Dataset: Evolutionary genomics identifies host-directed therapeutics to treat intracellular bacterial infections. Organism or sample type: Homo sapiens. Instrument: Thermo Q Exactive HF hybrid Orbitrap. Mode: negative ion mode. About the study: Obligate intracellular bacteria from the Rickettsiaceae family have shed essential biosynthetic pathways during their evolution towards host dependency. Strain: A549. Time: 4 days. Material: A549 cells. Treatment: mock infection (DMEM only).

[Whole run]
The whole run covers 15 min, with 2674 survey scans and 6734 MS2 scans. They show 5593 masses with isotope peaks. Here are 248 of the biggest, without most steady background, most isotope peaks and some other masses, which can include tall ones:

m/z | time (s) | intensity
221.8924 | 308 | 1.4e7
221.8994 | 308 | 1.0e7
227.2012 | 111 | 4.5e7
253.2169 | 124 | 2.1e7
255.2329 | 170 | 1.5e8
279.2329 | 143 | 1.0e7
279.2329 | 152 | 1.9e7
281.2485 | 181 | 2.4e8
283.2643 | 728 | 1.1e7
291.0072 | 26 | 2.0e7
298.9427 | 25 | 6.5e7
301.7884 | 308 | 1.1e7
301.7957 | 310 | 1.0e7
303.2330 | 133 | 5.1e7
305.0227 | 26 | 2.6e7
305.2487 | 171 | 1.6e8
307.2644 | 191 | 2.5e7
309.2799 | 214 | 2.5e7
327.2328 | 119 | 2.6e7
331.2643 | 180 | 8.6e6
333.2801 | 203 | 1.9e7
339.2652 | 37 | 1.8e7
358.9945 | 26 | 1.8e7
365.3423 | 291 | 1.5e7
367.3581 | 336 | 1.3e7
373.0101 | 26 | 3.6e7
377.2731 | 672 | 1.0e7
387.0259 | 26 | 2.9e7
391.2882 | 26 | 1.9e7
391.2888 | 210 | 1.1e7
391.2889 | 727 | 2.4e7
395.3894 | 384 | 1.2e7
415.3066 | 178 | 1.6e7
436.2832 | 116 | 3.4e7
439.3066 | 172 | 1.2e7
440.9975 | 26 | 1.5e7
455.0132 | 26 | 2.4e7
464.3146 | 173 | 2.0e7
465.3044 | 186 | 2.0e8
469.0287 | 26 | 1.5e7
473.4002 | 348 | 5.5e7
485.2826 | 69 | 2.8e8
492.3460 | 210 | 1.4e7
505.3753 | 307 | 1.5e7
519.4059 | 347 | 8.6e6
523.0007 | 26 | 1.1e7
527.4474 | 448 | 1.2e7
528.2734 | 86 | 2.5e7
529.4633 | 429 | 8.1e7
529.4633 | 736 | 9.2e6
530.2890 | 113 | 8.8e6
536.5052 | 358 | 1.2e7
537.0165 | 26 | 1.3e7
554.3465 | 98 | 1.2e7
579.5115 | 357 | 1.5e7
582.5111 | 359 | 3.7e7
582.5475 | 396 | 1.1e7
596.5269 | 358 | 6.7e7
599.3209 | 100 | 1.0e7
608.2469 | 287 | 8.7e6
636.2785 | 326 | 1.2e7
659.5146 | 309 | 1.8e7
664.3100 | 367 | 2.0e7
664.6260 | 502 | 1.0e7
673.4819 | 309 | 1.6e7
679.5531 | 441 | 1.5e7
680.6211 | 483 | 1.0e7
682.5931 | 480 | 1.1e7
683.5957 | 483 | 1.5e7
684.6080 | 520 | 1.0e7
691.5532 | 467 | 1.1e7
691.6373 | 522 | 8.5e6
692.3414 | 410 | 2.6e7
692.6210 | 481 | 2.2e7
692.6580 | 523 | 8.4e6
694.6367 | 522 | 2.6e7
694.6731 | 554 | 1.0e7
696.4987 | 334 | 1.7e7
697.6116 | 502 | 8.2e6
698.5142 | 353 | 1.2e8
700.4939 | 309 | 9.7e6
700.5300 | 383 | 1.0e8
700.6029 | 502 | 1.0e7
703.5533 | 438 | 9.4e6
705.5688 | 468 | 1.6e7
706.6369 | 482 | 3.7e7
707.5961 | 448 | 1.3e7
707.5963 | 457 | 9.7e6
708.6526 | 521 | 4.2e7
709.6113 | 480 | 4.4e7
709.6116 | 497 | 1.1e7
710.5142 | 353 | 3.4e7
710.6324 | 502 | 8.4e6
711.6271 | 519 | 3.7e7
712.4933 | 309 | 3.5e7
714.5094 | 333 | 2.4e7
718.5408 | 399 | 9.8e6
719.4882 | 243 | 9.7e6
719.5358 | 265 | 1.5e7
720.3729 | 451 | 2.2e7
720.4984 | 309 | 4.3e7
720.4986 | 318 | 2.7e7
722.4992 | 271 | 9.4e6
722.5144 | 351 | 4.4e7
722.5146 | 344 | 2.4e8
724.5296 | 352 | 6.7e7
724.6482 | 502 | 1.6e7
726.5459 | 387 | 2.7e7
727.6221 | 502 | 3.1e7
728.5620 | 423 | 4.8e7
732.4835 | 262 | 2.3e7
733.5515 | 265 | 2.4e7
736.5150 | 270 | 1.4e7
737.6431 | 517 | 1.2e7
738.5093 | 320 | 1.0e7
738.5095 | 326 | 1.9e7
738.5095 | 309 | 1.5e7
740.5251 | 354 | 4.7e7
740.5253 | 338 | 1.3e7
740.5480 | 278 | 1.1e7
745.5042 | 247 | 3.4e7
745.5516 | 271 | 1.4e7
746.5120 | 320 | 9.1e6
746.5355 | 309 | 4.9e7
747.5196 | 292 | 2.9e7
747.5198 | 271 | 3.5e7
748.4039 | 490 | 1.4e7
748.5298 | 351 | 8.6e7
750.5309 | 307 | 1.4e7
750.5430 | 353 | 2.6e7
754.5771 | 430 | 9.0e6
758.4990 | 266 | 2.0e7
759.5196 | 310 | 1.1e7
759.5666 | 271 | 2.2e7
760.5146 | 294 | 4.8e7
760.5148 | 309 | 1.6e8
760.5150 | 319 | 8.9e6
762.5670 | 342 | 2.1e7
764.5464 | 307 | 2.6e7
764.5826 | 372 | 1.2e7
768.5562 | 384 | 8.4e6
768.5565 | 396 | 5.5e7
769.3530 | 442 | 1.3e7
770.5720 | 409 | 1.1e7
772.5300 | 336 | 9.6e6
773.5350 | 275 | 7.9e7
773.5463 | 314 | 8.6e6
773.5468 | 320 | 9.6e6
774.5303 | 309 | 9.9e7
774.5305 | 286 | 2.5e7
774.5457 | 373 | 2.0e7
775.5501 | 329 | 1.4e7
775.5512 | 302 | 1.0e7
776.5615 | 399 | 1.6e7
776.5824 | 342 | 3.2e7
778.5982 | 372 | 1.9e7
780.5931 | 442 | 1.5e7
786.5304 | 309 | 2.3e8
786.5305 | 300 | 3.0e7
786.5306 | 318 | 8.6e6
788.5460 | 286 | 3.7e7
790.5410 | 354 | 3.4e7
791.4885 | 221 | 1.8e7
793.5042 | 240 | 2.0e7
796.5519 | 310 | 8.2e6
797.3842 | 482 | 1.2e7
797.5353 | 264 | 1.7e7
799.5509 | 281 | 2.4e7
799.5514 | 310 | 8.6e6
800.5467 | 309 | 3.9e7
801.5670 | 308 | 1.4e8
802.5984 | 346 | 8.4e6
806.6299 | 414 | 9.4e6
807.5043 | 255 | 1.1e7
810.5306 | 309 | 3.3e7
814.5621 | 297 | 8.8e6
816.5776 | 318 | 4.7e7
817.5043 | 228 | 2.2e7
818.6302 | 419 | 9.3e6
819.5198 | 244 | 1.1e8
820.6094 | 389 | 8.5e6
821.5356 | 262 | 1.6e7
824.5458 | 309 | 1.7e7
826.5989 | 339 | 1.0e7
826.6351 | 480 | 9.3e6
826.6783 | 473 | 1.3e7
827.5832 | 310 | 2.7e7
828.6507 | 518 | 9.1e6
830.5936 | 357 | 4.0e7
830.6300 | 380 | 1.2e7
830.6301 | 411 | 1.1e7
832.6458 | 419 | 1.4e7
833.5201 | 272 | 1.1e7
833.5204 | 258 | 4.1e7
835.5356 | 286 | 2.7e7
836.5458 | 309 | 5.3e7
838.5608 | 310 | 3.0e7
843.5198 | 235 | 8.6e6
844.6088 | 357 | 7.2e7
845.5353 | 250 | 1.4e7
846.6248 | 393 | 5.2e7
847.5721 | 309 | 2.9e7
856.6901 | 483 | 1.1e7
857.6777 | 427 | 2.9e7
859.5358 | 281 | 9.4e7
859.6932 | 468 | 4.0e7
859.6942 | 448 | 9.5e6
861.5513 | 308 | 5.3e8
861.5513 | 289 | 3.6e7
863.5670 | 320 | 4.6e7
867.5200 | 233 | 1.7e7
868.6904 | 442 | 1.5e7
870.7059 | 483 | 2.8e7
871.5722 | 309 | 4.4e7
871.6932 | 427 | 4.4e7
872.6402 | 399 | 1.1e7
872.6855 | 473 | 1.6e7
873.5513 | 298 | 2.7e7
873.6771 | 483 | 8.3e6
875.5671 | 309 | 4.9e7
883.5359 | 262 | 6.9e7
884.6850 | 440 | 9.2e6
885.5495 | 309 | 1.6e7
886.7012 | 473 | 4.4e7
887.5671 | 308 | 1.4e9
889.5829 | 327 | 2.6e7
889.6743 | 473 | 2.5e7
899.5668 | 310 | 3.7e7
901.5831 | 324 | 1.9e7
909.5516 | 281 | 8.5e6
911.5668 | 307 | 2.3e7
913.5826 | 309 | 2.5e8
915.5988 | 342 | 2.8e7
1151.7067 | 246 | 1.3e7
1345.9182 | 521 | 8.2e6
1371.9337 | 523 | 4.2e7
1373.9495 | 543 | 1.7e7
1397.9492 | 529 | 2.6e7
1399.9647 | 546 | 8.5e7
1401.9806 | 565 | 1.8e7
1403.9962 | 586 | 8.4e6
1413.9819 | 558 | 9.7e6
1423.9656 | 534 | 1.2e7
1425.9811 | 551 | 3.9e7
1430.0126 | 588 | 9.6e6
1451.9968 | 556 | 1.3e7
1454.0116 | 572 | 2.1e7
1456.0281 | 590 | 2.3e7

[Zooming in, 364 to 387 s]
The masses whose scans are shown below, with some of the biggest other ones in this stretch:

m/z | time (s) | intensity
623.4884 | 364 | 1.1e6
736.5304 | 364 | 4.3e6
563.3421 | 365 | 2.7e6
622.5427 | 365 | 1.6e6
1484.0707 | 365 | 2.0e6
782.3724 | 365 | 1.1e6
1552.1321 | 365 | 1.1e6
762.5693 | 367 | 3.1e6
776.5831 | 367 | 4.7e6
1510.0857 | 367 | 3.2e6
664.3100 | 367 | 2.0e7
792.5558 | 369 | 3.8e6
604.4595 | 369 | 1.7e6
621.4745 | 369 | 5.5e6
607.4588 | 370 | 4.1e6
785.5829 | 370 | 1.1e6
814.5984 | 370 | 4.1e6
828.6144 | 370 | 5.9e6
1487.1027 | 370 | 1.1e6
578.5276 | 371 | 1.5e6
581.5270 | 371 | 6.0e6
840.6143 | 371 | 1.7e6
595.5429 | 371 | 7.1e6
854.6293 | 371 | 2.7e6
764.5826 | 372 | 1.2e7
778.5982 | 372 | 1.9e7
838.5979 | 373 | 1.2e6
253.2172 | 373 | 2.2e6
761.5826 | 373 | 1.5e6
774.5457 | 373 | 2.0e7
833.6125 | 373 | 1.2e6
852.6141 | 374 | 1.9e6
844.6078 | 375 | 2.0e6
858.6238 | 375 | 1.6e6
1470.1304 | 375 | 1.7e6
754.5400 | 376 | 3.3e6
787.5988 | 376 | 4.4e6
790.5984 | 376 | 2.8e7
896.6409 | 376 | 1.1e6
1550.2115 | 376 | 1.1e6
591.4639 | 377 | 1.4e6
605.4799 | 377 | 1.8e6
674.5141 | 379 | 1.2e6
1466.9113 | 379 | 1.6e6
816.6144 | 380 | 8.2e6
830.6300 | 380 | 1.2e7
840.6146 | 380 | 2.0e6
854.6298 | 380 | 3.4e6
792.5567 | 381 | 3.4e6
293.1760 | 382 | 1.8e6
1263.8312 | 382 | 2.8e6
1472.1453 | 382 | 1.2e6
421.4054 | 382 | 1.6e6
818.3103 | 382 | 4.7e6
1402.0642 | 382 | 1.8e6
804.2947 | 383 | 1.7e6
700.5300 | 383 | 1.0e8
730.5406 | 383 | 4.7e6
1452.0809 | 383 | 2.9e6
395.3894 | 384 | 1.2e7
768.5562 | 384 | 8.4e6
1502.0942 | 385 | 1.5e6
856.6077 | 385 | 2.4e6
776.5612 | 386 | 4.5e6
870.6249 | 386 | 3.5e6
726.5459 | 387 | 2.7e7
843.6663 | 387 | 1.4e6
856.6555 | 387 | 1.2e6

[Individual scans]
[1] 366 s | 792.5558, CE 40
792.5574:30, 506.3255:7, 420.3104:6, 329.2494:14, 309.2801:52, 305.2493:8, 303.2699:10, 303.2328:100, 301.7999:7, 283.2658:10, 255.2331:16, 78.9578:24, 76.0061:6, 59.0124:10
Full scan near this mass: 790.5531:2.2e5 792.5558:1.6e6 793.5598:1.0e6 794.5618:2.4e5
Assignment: Ion C45H79NO8P-, likely [M-H]- of C45H80NO8P; structure open. Confidence 0.97.
Annotated peaks: 255.2331 = C16H31O2- | 303.2328 = C20H31O2- | 303.2699 = C21H35O- | 305.2493 = C20H33O2- | 309.2801 = C20H37O2- | 420.3104 = C25H42NO4- | 506.3255 = C25H49NO7P- | 792.5574 = precursor

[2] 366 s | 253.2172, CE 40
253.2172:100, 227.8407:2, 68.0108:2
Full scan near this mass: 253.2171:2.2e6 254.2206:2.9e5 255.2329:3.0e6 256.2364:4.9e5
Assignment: Best ion formula, uncertain: C16H29O2-. This scan alone may not settle the call.

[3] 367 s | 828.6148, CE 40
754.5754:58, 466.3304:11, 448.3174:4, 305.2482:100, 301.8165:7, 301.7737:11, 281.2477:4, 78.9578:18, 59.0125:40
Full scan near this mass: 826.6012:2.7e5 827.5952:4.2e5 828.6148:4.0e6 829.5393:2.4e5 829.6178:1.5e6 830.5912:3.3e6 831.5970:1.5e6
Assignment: A weak lead: PC O-36:3, C44H84NO7P, [M+CH3COO]-. Confidence 0.74.
Annotated peaks: 281.2477 = C18H33O2- | 305.2482 = C20H33O2- | 466.3304 = C23H49NO6P- | 754.5754 = C43H81NO7P- (loss of C3H6O2)

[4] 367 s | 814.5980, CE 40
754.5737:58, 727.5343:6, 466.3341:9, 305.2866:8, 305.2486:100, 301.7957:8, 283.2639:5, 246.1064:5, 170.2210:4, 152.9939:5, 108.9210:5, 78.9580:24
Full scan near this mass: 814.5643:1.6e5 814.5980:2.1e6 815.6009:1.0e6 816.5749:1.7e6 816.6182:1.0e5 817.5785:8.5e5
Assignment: Appears at about the same time as scan 3, and the two masses fit one molecule, C44H84NO7P, as [M+CH3COO]- there and [M+HCOO]- here. So this ion is probably C45H85NO9P-.
Annotated peaks: 78.9580 = O3P- | 283.2639 = C18H35O2- | 305.2486 = C20H33O2- | 754.5737 = C43H81NO7P- (loss of C2H4O2)

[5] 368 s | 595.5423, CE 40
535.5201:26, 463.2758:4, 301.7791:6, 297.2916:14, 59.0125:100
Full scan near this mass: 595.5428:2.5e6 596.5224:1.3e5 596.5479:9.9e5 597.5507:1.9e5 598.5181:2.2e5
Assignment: Best ion formula, uncertain: C36H71N2O4-.

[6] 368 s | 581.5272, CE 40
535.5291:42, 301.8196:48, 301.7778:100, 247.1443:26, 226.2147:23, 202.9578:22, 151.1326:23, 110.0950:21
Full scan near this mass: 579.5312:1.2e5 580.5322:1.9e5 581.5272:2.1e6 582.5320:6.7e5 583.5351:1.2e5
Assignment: Best ion formula, uncertain: C35H69N2O4-. This scan alone may not settle the call. Much of the strong signal is not assigned to this ion.

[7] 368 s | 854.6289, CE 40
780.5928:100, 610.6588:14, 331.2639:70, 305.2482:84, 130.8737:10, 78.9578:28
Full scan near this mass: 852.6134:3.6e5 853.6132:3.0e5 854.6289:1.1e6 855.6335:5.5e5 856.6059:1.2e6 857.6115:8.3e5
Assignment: Ion formula C48H89NO9P-; adduct and structure open. Confidence 1.00.
Annotated peaks: 305.2482 = C20H33O2- | 331.2639 = C22H35O2-

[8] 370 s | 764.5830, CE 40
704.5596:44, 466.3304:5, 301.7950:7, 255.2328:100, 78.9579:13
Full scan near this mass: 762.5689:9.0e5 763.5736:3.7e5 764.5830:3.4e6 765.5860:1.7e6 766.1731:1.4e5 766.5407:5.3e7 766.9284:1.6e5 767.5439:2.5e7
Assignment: Ion C41H83NO9P-, likely [M+HCOO]- of C40H82NO7P; structure open. Confidence 0.98.
Annotated peaks: 255.2328 = C16H31O2- | 466.3304 = C23H49NO6P- | 704.5596 = C39H79NO7P- (loss of C2H4O2)

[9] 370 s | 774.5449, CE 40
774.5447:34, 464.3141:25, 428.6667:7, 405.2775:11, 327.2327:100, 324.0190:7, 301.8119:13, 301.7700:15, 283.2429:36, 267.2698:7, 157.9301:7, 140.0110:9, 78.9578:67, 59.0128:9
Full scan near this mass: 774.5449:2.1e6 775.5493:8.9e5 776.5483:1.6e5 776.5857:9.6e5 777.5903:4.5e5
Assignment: A weak lead: PE O-40:7, C45H78NO7P, [M-H]-. Confidence 0.56.
Annotated peaks: 140.0110 = C2H7NO4P- | 267.2698 = C18H35O- | 283.2429 = C21H31- | 327.2327 = C22H31O2- | 405.2775 = C21H42O5P- | 464.3141 = C23H47NO6P- | 774.5447 = precursor

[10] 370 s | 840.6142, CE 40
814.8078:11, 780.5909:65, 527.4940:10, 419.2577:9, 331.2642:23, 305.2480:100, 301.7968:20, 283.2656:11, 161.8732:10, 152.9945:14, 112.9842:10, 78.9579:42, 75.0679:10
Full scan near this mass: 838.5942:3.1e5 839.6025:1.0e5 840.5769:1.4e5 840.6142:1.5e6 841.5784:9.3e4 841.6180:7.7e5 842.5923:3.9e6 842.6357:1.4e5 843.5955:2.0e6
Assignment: A weak lead: PC O-38:4, C46H86NO7P, [M+HCOO]-. This scan alone may not settle the call. Confidence 0.51.
Annotated peaks: 305.2480 = C20H33O2- | 331.2642 = C22H35O2- | 419.2577 = C28H35O3- | 780.5909 = C45H83NO7P- (loss of C2H4O2)

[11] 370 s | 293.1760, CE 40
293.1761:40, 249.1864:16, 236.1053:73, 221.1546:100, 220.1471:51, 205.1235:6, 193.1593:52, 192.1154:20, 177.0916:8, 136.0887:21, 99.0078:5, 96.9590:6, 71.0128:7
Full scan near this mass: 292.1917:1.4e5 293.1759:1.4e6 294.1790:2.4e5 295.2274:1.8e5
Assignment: Level 4: C17H25O4-.
Annotated peaks: 99.0078 = C4H3O3- | 136.0887 = C9H12O-• | 177.0916 = C11H13O2- | 192.1154 = C12H16O2-• | 193.1593 = C13H21O- | 205.1235 = C13H17O2- (loss of C4H8O2) | 220.1471 = C14H20O2-• | 221.1546 = C14H21O2- (loss of C3H4O2) | 236.1053 = C13H16O4-• | 249.1864 = C16H25O2- (loss of CO2) | 293.1761 = precursor

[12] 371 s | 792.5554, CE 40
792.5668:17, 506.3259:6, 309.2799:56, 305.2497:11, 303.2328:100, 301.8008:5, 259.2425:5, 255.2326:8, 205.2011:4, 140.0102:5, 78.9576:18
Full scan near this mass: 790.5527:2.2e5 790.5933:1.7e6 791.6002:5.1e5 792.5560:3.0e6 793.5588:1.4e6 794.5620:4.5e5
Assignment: Ion C45H79NO8P-, likely [M-H]- of C45H80NO8P; structure open. Confidence 0.96.
Annotated peaks: 255.2326 = C16H31O2- | 259.2425 = C19H31- | 303.2328 = C20H31O2- | 309.2799 = C20H37O2- | 506.3259 = C25H49NO7P-

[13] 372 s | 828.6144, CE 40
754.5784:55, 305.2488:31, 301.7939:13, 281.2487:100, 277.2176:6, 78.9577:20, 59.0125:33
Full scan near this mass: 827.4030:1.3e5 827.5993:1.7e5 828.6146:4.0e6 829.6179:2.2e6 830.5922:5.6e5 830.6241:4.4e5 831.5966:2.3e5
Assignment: Ion C46H87NO9P-, likely [M+CH3COO]- of C44H84NO7P; structure open. Confidence 0.93.
Annotated peaks: 277.2176 = C18H29O2- | 281.2487 = C18H33O2- | 305.2488 = C20H33O2-

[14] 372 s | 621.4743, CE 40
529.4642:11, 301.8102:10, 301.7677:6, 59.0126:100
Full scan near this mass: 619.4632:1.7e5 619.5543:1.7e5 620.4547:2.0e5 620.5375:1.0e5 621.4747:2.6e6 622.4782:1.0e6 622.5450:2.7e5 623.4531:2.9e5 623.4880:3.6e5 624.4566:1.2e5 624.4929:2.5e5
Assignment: Ion C37H65O7-, likely [M-H]- of C37H66O7; structure open.

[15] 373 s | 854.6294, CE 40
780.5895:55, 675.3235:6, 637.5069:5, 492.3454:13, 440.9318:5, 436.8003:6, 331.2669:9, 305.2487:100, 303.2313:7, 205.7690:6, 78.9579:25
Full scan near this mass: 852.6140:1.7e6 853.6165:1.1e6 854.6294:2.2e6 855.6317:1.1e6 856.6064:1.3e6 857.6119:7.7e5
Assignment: Appears at about the same time as scan 10, and together they fit one molecule, C46H86NO7P, as [M+HCOO]- there and [M+CH3COO]- here. That would make the ion C48H89NO9P-.
Annotated peaks: 305.2487 = C20H33O2- | 492.3454 = C25H51NO6P- | 780.5895 = C45H83NO7P- (loss of C3H6O2)

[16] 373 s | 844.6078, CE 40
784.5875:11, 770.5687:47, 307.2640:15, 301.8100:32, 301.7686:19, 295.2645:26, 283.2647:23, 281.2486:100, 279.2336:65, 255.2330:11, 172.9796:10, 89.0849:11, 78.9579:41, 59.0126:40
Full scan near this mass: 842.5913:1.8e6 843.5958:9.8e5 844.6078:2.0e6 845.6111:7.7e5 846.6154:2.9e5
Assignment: Ion formula C46H87NO10P-; adduct and structure open. Confidence 0.98.
Annotated peaks: 255.2330 = C16H31O2- | 279.2336 = C18H31O2- | 281.2486 = C18H33O2- | 283.2647 = C18H35O2- | 295.2645 = C19H35O2- | 307.2640 = C20H35O2- | 770.5687 = C43H81NO8P- (loss of C3H6O2) | 784.5875 = C44H83NO8P- (loss of C2H4O2)

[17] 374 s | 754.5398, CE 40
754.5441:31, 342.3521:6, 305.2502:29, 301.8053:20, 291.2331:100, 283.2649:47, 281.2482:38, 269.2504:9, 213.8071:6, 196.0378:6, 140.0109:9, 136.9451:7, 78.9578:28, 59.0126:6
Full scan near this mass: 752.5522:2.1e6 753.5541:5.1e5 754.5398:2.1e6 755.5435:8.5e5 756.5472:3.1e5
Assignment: Fragments are those of a phosphatidylethanolamine. Mass fits PE 18:0_19:3, C42H78NO8P, as [M-H]-.
Annotated peaks: 140.0109 = C2H7NO4P- | 196.0378 = C5H11NO5P- | 281.2482 = C18H33O2- | 283.2649 = C18H35O2- | 291.2331 = C19H31O2- | 754.5441 = precursor

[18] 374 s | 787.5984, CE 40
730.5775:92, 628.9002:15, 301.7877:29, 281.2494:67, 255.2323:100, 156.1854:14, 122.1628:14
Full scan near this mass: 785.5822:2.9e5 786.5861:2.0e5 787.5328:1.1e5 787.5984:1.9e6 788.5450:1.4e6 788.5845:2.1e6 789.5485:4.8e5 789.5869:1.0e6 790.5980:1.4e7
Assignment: A weak lead: SM 36:2;O2, C41H81N2O6P, [M+CH3COO]-.

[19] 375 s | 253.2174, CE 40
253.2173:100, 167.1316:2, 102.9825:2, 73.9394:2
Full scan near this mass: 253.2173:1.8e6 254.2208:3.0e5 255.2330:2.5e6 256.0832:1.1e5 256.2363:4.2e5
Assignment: Best ion formula, uncertain: C16H29O2-. This scan alone may not settle the call.

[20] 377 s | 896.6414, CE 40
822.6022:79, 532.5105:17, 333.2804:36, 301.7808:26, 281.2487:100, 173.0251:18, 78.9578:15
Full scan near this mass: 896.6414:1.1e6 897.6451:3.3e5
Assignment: [M+CH3COO]- of PC 18:1_22:3, C48H88NO8P (rule-based lipid annotation). Double-bond positions are not determined.
Annotated peaks: 281.2487 = C18H33O2- | 333.2804 = C22H37O2- | 532.5105 = C35H66NO2- | 822.6022 = C47H85NO8P- (loss of C3H6O2)

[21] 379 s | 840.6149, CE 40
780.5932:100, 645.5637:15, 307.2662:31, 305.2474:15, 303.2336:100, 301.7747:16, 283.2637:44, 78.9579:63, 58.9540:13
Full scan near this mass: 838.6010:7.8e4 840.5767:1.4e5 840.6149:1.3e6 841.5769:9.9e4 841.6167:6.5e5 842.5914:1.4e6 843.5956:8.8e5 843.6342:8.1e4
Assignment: Best ion formula, uncertain: C47H87NO9P-.

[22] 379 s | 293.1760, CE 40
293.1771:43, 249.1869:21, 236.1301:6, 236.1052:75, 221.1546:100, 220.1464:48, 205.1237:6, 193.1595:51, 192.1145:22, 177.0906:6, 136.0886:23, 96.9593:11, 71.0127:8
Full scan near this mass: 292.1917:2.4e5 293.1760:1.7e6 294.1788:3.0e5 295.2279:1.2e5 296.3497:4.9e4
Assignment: Tentative formulas, best first: C17H25O4- 0.91. Under C17H25O4-: fragment formulas: 221.1546 C14H21O2-, 205.1237 C13H17O2-, 193.1595 C13H21O-. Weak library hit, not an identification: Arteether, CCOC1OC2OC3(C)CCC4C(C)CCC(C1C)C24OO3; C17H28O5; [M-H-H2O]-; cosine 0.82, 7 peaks.

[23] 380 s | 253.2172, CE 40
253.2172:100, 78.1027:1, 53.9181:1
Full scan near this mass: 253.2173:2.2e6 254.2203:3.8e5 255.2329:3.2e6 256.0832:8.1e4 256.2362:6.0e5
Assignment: Best ion formula, uncertain: C16H29O2-. This scan alone may not settle the call.

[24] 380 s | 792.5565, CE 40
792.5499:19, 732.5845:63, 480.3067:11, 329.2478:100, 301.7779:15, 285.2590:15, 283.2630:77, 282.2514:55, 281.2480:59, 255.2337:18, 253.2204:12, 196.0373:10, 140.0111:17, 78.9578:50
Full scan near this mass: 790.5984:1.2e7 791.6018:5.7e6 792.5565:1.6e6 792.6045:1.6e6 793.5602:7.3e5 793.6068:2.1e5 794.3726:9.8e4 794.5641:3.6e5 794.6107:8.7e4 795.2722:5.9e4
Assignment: phosphatidylethanolamine; PE 18:0_22:5; C45H80NO8P; [M-H]-.
Annotated peaks: 140.0111 = C2H7NO4P- | 196.0373 = C5H11NO5P- | 281.2480 = C18H33O2- | 283.2630 = C18H35O2- | 285.2590 = C21H33- | 329.2478 = C22H33O2- | 792.5499 = precursor

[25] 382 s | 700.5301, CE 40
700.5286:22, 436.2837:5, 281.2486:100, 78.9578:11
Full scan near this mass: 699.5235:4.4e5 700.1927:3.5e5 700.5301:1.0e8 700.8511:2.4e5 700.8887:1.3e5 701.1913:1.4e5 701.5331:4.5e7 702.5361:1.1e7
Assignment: Ion formula C39H75NO7P-; adduct and structure open. Confidence 1.00.
Annotated peaks: 281.2486 = C18H33O2- | 436.2837 = C21H43NO6P- | 700.5286 = precursor

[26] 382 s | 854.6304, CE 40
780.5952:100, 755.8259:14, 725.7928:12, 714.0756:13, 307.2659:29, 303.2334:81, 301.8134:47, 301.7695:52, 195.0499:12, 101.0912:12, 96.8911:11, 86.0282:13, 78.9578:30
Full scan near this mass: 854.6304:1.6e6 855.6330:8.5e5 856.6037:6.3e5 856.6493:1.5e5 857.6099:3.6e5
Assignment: Best ion formula, uncertain: C48H89NO9P-.

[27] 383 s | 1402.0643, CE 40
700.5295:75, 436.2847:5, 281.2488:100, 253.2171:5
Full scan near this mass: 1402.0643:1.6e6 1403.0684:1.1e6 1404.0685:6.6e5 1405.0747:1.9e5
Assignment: Ion formula C78H151N2O14P2-; adduct and structure open. Confidence 0.98. Likely class: Glycerophospholipids. Another ion of the same compound would help confirm this.
Annotated peaks: 253.2171 = C16H29O2- | 281.2488 = C18H33O2- | 436.2847 = C28H38NO3-

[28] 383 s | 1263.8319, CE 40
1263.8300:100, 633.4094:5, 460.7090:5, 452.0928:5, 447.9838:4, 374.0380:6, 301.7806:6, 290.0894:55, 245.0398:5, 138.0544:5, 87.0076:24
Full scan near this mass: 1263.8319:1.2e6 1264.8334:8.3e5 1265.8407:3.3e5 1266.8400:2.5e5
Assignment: Ion formula C65H119N2O21-; adduct and structure open.

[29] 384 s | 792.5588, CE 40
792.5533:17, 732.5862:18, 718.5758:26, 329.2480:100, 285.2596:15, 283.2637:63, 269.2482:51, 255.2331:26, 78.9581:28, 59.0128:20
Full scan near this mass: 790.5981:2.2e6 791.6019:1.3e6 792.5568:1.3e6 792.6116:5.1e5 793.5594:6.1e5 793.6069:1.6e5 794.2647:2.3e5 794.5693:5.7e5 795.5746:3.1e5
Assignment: Ion C45H79NO8P-, likely [M-H]- of C45H80NO8P; structure open. Confidence 0.89.
Annotated peaks: 78.9581 = O3P- | 255.2331 = C16H31O2- | 269.2482 = C17H33O2- | 283.2637 = C18H35O2- | 329.2480 = C22H33O2- | 792.5533 = precursor

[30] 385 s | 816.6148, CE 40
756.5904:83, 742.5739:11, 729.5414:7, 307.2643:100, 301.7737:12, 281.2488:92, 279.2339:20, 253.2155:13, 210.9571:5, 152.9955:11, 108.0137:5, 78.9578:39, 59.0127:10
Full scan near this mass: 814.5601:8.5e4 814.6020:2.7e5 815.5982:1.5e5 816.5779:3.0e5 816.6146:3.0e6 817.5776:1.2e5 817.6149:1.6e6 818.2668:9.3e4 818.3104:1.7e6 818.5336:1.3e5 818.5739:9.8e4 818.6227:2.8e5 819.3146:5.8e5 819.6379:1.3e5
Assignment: Best ion formula, uncertain: C45H87NO9P-. Confidence 0.65.
Annotated peaks: 152.9955 = C3H6O5P- | 281.2488 = C18H33O2- | 307.2643 = C20H35O2- | 729.5414 = C41H78O8P- (loss of C4H9NO) | 742.5739 = C42H81NO7P- (loss of C3H6O2) | 756.5904 = C43H83NO7P- (loss of C2H4O2)

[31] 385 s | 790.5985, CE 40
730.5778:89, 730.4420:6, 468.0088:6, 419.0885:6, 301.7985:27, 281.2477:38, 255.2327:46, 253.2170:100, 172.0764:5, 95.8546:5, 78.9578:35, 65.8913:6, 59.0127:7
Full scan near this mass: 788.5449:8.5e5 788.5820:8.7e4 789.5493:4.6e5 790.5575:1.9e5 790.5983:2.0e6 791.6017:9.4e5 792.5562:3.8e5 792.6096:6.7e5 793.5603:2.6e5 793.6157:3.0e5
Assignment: Likely the lipid PC O-34:1 (C42H84NO7P, [M+HCOO]-). Confidence 0.76.
Annotated peaks: 172.0764 = C11H10NO- | 253.2170 = C16H29O2- | 255.2327 = C16H31O2- | 281.2477 = C18H33O2-

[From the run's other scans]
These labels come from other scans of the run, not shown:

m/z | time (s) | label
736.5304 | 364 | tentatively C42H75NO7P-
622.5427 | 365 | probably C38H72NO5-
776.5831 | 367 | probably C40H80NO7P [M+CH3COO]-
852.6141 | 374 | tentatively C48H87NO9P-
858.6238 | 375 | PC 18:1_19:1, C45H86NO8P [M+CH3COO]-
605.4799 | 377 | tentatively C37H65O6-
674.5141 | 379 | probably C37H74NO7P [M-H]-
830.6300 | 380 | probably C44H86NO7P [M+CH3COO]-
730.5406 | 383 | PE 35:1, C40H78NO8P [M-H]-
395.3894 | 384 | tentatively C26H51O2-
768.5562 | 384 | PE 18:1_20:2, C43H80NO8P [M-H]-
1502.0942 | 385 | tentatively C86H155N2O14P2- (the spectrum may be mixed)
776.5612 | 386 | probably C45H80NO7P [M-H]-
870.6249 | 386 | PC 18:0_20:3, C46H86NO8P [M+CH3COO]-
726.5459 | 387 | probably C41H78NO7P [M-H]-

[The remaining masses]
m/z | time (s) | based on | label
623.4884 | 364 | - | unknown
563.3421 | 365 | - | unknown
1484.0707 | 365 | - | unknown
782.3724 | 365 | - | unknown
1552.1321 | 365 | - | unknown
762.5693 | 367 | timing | probably [M+HCOO]- of the molecule that gives 776.5831 (C40H80NO7P)
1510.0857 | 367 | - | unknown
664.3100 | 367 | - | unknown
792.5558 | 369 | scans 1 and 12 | probably C45H80NO8P [M-H]-
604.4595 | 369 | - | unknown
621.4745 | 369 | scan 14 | probably C37H66O7 [M-H]-
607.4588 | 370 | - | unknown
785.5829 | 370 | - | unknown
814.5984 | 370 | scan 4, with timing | probably [M+HCOO]- of the molecule that gives 828.6144 (tentatively PC O-36:3)
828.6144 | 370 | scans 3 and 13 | tentatively PC O-36:3, C44H84NO7P [M+CH3COO]-
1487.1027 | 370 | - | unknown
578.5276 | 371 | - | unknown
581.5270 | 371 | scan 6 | tentatively C35H69N2O4- (the spectrum may be mixed)
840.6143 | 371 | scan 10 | tentatively PC O-38:4, C46H86NO7P [M+HCOO]-
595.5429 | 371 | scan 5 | tentatively C36H71N2O4-
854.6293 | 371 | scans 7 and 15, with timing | probably [M+CH3COO]- of the molecule that gives 840.6143 (tentatively PC O-38:4)
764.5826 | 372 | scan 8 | probably C40H82NO7P [M+HCOO]-
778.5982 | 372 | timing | probably [M+CH3COO]- of the molecule that gives 764.5826 (C40H82NO7P)
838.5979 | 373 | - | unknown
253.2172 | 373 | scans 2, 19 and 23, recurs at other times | tentatively C16H29O2- (perhaps background, or a peak's tail)
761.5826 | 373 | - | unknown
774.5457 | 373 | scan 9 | tentatively PE O-40:7, C45H78NO7P [M-H]-
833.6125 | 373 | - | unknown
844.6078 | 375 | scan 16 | C46H87NO10P-
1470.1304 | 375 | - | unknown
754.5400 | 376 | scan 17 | PE 18:0_19:3, C42H78NO8P [M-H]-
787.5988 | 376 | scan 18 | tentatively SM 36:2;O2, C41H81N2O6P [M+CH3COO]-
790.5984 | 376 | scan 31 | likely PC O-34:1, C42H84NO7P [M+HCOO]-
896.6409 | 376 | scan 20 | PC 18:1_22:3, C48H88NO8P [M+CH3COO]-
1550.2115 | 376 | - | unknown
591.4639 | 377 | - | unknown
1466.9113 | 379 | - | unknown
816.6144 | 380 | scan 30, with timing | probably [M+HCOO]- of the molecule that gives 830.6300 (C44H86NO7P)
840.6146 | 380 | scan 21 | tentatively C47H87NO9P-
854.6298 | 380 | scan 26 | tentatively C48H89NO9P-
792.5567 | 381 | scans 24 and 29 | PE 18:0_22:5, C45H80NO8P [M-H]-
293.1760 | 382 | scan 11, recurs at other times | C17H25O4- (perhaps background, or a peak's tail)
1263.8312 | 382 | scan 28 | probably C65H119N2O21-
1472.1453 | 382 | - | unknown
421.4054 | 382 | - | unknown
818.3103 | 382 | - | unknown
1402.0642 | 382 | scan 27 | probably C78H151N2O14P2-
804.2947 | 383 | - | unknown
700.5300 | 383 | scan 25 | C39H75NO7P-
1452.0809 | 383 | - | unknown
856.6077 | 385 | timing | probably [M+HCOO]- of the molecule that gives 870.6249 (PC 18:0_20:3)
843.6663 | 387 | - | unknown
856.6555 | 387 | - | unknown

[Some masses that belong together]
- At 367 s, 2 masses probably come from one molecule, C40H80NO7P: 776.5831 [M+CH3COO]- and 762.5693 [M+HCOO]-.
- At 370 s, 2 masses probably come from one molecule, tentatively PC O-36:3 (C44H84NO7P): 828.6144 [M+CH3COO]- and 814.5984 [M+HCOO]-.
- At 371 s, 2 masses probably come from one molecule, tentatively PC O-38:4 (C46H86NO7P): 840.6143 [M+HCOO]- and 854.6293 [M+CH3COO]-.
- At 372 s, 2 masses probably come from one molecule, C40H82NO7P: 764.5826 [M+HCOO]- and 778.5982 [M+CH3COO]-.
- At 380 s, 2 masses probably come from one molecule, C44H86NO7P: 830.6300 [M+CH3COO]- and 816.6144 [M+HCOO]-.
- At 386 s, 2 masses probably come from one molecule, PC 18:0_20:3 (C46H86NO8P): 870.6249 [M+CH3COO]- and 856.6077 [M+HCOO]-.